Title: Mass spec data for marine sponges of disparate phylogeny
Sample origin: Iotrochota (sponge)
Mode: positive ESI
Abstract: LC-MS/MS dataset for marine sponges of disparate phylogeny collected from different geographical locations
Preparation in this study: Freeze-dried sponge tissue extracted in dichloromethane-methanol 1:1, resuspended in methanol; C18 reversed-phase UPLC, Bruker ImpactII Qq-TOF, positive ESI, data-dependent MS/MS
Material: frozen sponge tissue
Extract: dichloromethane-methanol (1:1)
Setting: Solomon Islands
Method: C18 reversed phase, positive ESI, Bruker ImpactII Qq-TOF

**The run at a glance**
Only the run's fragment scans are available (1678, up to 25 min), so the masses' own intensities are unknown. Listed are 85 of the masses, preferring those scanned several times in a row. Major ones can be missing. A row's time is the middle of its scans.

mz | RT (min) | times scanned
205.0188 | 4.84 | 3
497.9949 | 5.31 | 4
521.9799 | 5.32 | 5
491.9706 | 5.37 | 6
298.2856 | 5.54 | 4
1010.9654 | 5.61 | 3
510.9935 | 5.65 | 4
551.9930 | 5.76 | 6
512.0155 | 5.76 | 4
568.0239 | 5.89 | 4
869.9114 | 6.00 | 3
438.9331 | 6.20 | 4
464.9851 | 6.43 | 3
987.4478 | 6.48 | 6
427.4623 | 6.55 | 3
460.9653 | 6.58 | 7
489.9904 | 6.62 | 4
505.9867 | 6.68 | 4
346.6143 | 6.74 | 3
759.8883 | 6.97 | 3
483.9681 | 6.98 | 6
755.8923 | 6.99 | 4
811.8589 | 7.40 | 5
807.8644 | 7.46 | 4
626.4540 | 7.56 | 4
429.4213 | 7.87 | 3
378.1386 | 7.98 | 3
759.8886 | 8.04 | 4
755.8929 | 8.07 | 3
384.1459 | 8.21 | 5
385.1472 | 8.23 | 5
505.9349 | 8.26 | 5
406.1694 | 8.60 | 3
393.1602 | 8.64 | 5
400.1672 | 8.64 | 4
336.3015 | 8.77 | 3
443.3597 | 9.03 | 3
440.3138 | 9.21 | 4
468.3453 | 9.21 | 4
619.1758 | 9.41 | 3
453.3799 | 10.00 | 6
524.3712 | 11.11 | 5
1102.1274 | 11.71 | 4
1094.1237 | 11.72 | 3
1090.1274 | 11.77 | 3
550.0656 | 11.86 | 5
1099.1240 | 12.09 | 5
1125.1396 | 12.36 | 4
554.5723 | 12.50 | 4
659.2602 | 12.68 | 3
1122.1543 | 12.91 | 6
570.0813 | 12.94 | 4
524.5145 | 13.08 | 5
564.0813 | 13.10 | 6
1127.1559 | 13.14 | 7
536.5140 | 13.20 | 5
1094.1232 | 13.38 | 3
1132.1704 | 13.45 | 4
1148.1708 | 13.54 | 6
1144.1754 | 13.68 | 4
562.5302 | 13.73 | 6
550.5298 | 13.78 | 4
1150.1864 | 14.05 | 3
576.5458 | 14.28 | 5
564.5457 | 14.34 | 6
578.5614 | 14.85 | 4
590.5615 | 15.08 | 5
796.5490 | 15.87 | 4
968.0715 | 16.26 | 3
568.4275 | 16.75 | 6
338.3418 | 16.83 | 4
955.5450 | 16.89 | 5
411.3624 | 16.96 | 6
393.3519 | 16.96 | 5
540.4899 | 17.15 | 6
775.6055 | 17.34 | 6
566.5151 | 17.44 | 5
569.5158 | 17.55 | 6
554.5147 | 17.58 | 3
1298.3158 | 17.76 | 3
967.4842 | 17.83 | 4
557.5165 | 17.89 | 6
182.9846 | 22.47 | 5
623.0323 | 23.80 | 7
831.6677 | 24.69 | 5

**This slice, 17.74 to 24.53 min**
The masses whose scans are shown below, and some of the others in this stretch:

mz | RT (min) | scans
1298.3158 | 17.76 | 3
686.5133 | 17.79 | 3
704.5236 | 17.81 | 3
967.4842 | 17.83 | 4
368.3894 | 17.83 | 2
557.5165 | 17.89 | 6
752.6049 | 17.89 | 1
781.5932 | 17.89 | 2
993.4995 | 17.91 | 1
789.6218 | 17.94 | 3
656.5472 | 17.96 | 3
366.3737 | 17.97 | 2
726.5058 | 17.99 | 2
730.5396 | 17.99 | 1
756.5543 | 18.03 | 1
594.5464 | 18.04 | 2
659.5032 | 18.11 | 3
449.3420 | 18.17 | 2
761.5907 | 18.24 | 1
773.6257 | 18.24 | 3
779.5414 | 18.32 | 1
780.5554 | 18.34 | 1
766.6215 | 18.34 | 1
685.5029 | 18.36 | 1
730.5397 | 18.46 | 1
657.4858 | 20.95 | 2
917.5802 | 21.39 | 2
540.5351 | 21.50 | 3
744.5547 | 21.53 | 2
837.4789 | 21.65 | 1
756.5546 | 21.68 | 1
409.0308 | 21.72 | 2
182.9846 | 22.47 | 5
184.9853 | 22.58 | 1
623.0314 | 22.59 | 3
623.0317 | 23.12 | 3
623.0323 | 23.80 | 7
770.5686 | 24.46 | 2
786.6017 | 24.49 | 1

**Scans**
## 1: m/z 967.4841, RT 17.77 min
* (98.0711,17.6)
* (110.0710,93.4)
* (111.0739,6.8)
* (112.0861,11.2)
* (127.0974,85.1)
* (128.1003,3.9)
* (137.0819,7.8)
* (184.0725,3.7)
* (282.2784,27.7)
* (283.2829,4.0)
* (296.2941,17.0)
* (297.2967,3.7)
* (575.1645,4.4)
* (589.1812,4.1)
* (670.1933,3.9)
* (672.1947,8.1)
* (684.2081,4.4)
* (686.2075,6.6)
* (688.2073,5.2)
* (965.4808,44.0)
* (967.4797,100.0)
By mass alone: 127.0974 C5H11N4+, 112.0861 C5H10N3+, 110.0710 C5H8N3+. No formula scored well. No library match.

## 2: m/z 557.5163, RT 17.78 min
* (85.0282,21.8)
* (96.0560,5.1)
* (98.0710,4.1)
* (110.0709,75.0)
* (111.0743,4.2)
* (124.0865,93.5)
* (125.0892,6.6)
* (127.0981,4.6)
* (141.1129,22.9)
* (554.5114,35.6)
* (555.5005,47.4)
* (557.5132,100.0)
By mass alone: 141.1129 C6H13N4+, 124.0865 C6H10N3+, 110.0709 C5H8N3+, 85.0282 C4H5O2+. No formula scored well. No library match.

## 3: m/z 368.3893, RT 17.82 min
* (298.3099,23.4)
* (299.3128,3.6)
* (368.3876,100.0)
Likely formula C24H49NO ([M+H]+, ion C24H50NO+). Class: Fatty Acyls.
Chance of each structure for C24H49NO [M+H]+: 0.13 amylamine-C19:0, CCCCCCCCCCCCCCCCCCC(=O)NCCCCC; 0.04 CCCCCCCCCCCCCCCCCCC(=O)NCCC(C)C (in silico); 0.03 CCCCCCCCCCCCCCCCCCC(=O)NCC(C)CC (in silico); 0.80 something else
Peak formulas, by exact mass: 298.3099 = C19H40NO+ (C5H10 lost); 368.3876 = C24H50NO+ precursor

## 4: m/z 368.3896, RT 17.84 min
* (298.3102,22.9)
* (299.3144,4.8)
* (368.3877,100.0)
Likely formula C24H49NO ([M+H]+, ion C24H50NO+). Class: Fatty Acyls.
Chance of each structure for C24H49NO [M+H]+: 0.13 amylamine-C19:0, CCCCCCCCCCCCCCCCCCC(=O)NCCCCC; 0.04 CCCCCCCCCCCCCCCCCCC(=O)NCCC(C)C (in silico); 0.03 CCCCCCCCCCCCCCCCCCC(=O)NCC(C)CC (in silico); 0.80 something else
Peak formulas, by exact mass: 298.3102 = C19H40NO+ (C5H10 lost); 368.3877 = C24H50NO+ precursor

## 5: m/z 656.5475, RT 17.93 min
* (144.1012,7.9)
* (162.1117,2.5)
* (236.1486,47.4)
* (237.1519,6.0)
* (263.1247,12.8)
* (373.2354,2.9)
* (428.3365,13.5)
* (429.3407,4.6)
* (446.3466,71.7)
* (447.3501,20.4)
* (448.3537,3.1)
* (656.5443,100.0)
Lipid: DGTS 28:0 (C38H73NO7, [M+H]+).
Peak formulas, by exact mass: 144.1012 = C7H14NO2+; 236.1486 = C10H22NO5+; 428.3365 = C24H46NO5+; 446.3466 = C24H48NO6+; 656.5443 = C38H74NO7+ precursor

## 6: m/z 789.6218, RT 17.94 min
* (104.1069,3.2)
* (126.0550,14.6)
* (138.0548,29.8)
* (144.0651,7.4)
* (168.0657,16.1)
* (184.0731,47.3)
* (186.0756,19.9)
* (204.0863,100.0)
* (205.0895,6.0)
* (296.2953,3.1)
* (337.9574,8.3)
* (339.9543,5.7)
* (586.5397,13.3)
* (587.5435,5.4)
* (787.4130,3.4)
Mass differences fit C8H13NO5 to 586.5397. By mass alone: 168.0657 C8H10NO3+, 144.0651 C6H10NO3+, 138.0548 C7H8NO2+, 126.0550 C6H8NO2+. No formula scored well. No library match.

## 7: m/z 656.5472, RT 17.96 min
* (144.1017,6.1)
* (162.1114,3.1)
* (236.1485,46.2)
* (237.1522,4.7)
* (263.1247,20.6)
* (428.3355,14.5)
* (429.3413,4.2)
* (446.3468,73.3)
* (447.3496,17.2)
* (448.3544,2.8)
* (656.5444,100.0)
Fragments are those of a DGTS or DGTA betaine lipid. Mass fits DGTS 28:0, C38H73NO7, as [M+H]+.
Peak formulas, by exact mass: 144.1017 = C7H14NO2+; 162.1114 = C7H16NO3+; 236.1485 = C10H22NO5+; 428.3355 = C24H46NO5+; 446.3468 = C24H48NO6+; 656.5444 = C38H74NO7+ precursor

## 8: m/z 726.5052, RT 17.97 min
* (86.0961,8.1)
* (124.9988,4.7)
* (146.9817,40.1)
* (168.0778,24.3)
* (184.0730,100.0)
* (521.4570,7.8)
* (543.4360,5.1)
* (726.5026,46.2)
A weak lead: PC 32:4, C40H72NO8P, [M+H]+. This scan alone may not settle the call.
Peak formulas, by exact mass: 86.0961 = C5H12N+; 124.9988 = C2H6O4P+; 168.0778 = C5H15NO3P+; 184.0730 = C5H15NO4P+; 521.4570 = C33H61O4+; 726.5026 = C40H73NO8P+ precursor

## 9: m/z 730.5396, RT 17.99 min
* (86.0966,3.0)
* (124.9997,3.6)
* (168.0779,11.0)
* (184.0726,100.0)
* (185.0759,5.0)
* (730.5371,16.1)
Level 3: PC 32:2 | C40H76NO8P | [M+H]+.
Peak formulas, by exact mass: 168.0779 = C5H15NO3P+; 184.0726 = C5H15NO4P+; 730.5371 = C40H77NO8P+ precursor

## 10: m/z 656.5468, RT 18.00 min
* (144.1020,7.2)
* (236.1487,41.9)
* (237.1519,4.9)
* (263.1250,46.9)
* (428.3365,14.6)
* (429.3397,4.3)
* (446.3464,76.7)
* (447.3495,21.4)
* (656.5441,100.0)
Level 3: DGTS 28:0 | C38H73NO7 | [M+H]+.
Peak formulas, by exact mass: 144.1020 = C7H14NO2+; 236.1487 = C10H22NO5+; 428.3365 = C24H46NO5+; 446.3464 = C24H48NO6+; 656.5441 = C38H74NO7+ precursor

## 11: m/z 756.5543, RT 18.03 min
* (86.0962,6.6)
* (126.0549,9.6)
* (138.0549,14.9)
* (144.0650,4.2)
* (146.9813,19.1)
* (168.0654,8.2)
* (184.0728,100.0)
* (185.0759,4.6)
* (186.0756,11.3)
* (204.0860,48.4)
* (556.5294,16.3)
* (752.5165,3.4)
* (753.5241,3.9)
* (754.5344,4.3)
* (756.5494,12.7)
Likely formula C42H78NO8P ([M+H]+, ion C42H79NO8P+). Class: Glycerophospholipids.
Peak formulas, by exact mass: 86.0962 = C5H12N+; 126.0549 = C6H8NO2+; 138.0549 = C7H8NO2+; 144.0650 = C6H10NO3+; 168.0654 = C8H10NO3+; 184.0728 = C5H15NO4P+; 204.0860 = C8H14NO5+; 556.5294 = C34H70NO4+; 756.5494 = C42H79NO8P+ precursor

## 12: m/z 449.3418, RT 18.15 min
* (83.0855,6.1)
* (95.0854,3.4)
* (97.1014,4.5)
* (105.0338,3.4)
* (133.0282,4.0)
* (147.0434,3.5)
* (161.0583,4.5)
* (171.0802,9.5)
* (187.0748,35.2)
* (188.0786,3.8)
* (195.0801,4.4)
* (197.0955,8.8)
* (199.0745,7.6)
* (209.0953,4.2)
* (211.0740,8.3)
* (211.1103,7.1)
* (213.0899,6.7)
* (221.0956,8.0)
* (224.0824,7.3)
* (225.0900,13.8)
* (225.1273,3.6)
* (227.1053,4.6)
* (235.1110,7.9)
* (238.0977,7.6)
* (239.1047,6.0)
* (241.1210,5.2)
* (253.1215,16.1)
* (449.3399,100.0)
Tentative composition C31H45O2+. Class: Prenol lipids.
Peak formulas, by exact mass: 83.0855 = C6H11+; 95.0854 = C7H11+; 97.1014 = C7H13+; 105.0338 = C7H5O+; 133.0282 = C8H5O2+; 147.0434 = C9H7O2+; 171.0802 = C12H11O+; 187.0748 = C12H11O2+; 195.0801 = C14H11O+; 197.0955 = C14H13O+; 199.0745 = C13H11O2+; 209.0953 = C15H13O+; 211.0740 = C14H11O2+; 211.1103 = C15H15O+; 213.0899 = C14H13O2+; 221.0956 = C16H13O+; 224.0824 = C15H12O2+•; 225.0900 = C15H13O2+; 225.1273 = C16H17O+; 227.1053 = C15H15O2+; 235.1110 = C17H15O+; 238.0977 = C16H14O2+•; 241.1210 = C16H17O2+; 253.1215 = C17H17O2+; 449.3399 = C31H45O2+ precursor

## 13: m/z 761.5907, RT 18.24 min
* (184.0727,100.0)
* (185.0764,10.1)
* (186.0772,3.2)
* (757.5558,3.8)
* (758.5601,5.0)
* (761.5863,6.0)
Likely the lipid PC 34:1 (C42H82NO8P, [M+H]+). What was isolated is the M+1 isotope of that ion.

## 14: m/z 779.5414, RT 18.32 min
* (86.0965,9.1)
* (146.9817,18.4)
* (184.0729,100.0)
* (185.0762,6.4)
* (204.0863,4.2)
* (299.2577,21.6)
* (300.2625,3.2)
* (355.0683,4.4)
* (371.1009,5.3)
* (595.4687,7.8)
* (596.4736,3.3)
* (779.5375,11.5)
Likely the lipid PC 36:6 (C44H76NO8P, [M+H]+). What was isolated is the M+1 isotope of that ion.

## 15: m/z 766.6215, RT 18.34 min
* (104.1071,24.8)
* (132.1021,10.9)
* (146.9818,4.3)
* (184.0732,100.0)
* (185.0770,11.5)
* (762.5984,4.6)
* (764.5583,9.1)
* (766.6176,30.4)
By mass alone: 132.1021 C6H14NO2+, 104.1071 C5H14NO+. No formula scored well. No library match.

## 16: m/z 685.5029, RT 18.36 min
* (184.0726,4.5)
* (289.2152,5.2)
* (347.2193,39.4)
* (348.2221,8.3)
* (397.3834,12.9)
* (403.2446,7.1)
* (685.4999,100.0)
Tentative composition C40H70NaO7+.
Peak formulas, by exact mass: 289.2152 = C19H29O2+; 397.3834 = C29H49+; 403.2446 = C22H36NaO5+; 685.4999 = C40H70NaO7+ precursor

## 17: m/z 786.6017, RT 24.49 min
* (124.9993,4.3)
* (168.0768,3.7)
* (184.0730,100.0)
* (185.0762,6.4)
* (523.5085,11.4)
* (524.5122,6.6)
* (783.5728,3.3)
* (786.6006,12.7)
Level 3: PC 36:2 | C44H84NO8P | [M+H]+.
Peak formulas, by exact mass: 124.9993 = C2H6O4P+; 184.0730 = C5H15NO4P+; 523.5085 = C34H67O3+; 786.6006 = C44H85NO8P+ precursor

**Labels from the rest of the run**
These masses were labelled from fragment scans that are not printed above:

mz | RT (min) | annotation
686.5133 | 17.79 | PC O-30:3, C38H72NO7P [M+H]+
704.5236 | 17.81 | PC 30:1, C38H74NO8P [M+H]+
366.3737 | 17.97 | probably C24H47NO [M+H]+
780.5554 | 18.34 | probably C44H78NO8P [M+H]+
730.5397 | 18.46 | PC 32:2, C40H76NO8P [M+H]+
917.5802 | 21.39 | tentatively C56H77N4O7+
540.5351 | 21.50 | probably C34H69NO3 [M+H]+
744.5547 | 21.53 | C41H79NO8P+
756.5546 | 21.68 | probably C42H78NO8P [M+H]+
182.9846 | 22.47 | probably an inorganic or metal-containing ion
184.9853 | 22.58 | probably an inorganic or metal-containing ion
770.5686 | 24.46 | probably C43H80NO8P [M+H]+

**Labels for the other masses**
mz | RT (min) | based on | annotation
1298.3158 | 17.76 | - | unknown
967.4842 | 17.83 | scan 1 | unknown
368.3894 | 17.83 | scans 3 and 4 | probably C24H49NO [M+H]+
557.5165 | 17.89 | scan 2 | unknown
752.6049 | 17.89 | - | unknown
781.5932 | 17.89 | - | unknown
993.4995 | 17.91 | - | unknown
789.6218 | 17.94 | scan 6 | unknown
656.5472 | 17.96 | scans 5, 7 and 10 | DGTS 28:0, C38H73NO7 [M+H]+
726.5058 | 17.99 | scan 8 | tentatively PC 32:4, C40H72NO8P [M+H]+
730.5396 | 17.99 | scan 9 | PC 32:2, C40H76NO8P [M+H]+
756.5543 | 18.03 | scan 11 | probably C42H78NO8P [M+H]+
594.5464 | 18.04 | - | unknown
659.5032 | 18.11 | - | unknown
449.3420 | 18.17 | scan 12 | tentatively C31H45O2+
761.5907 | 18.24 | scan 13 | perhaps an isotope peak of C42H83NO8P+
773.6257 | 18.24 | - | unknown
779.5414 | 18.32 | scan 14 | perhaps an isotope peak of C44H77NO8P+
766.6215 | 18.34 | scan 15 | unknown
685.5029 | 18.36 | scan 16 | tentatively C40H70NaO7+
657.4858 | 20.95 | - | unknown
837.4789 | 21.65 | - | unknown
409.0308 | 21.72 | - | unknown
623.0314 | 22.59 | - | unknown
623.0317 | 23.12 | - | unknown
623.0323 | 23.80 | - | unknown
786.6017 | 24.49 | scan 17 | PC 36:2, C44H84NO8P [M+H]+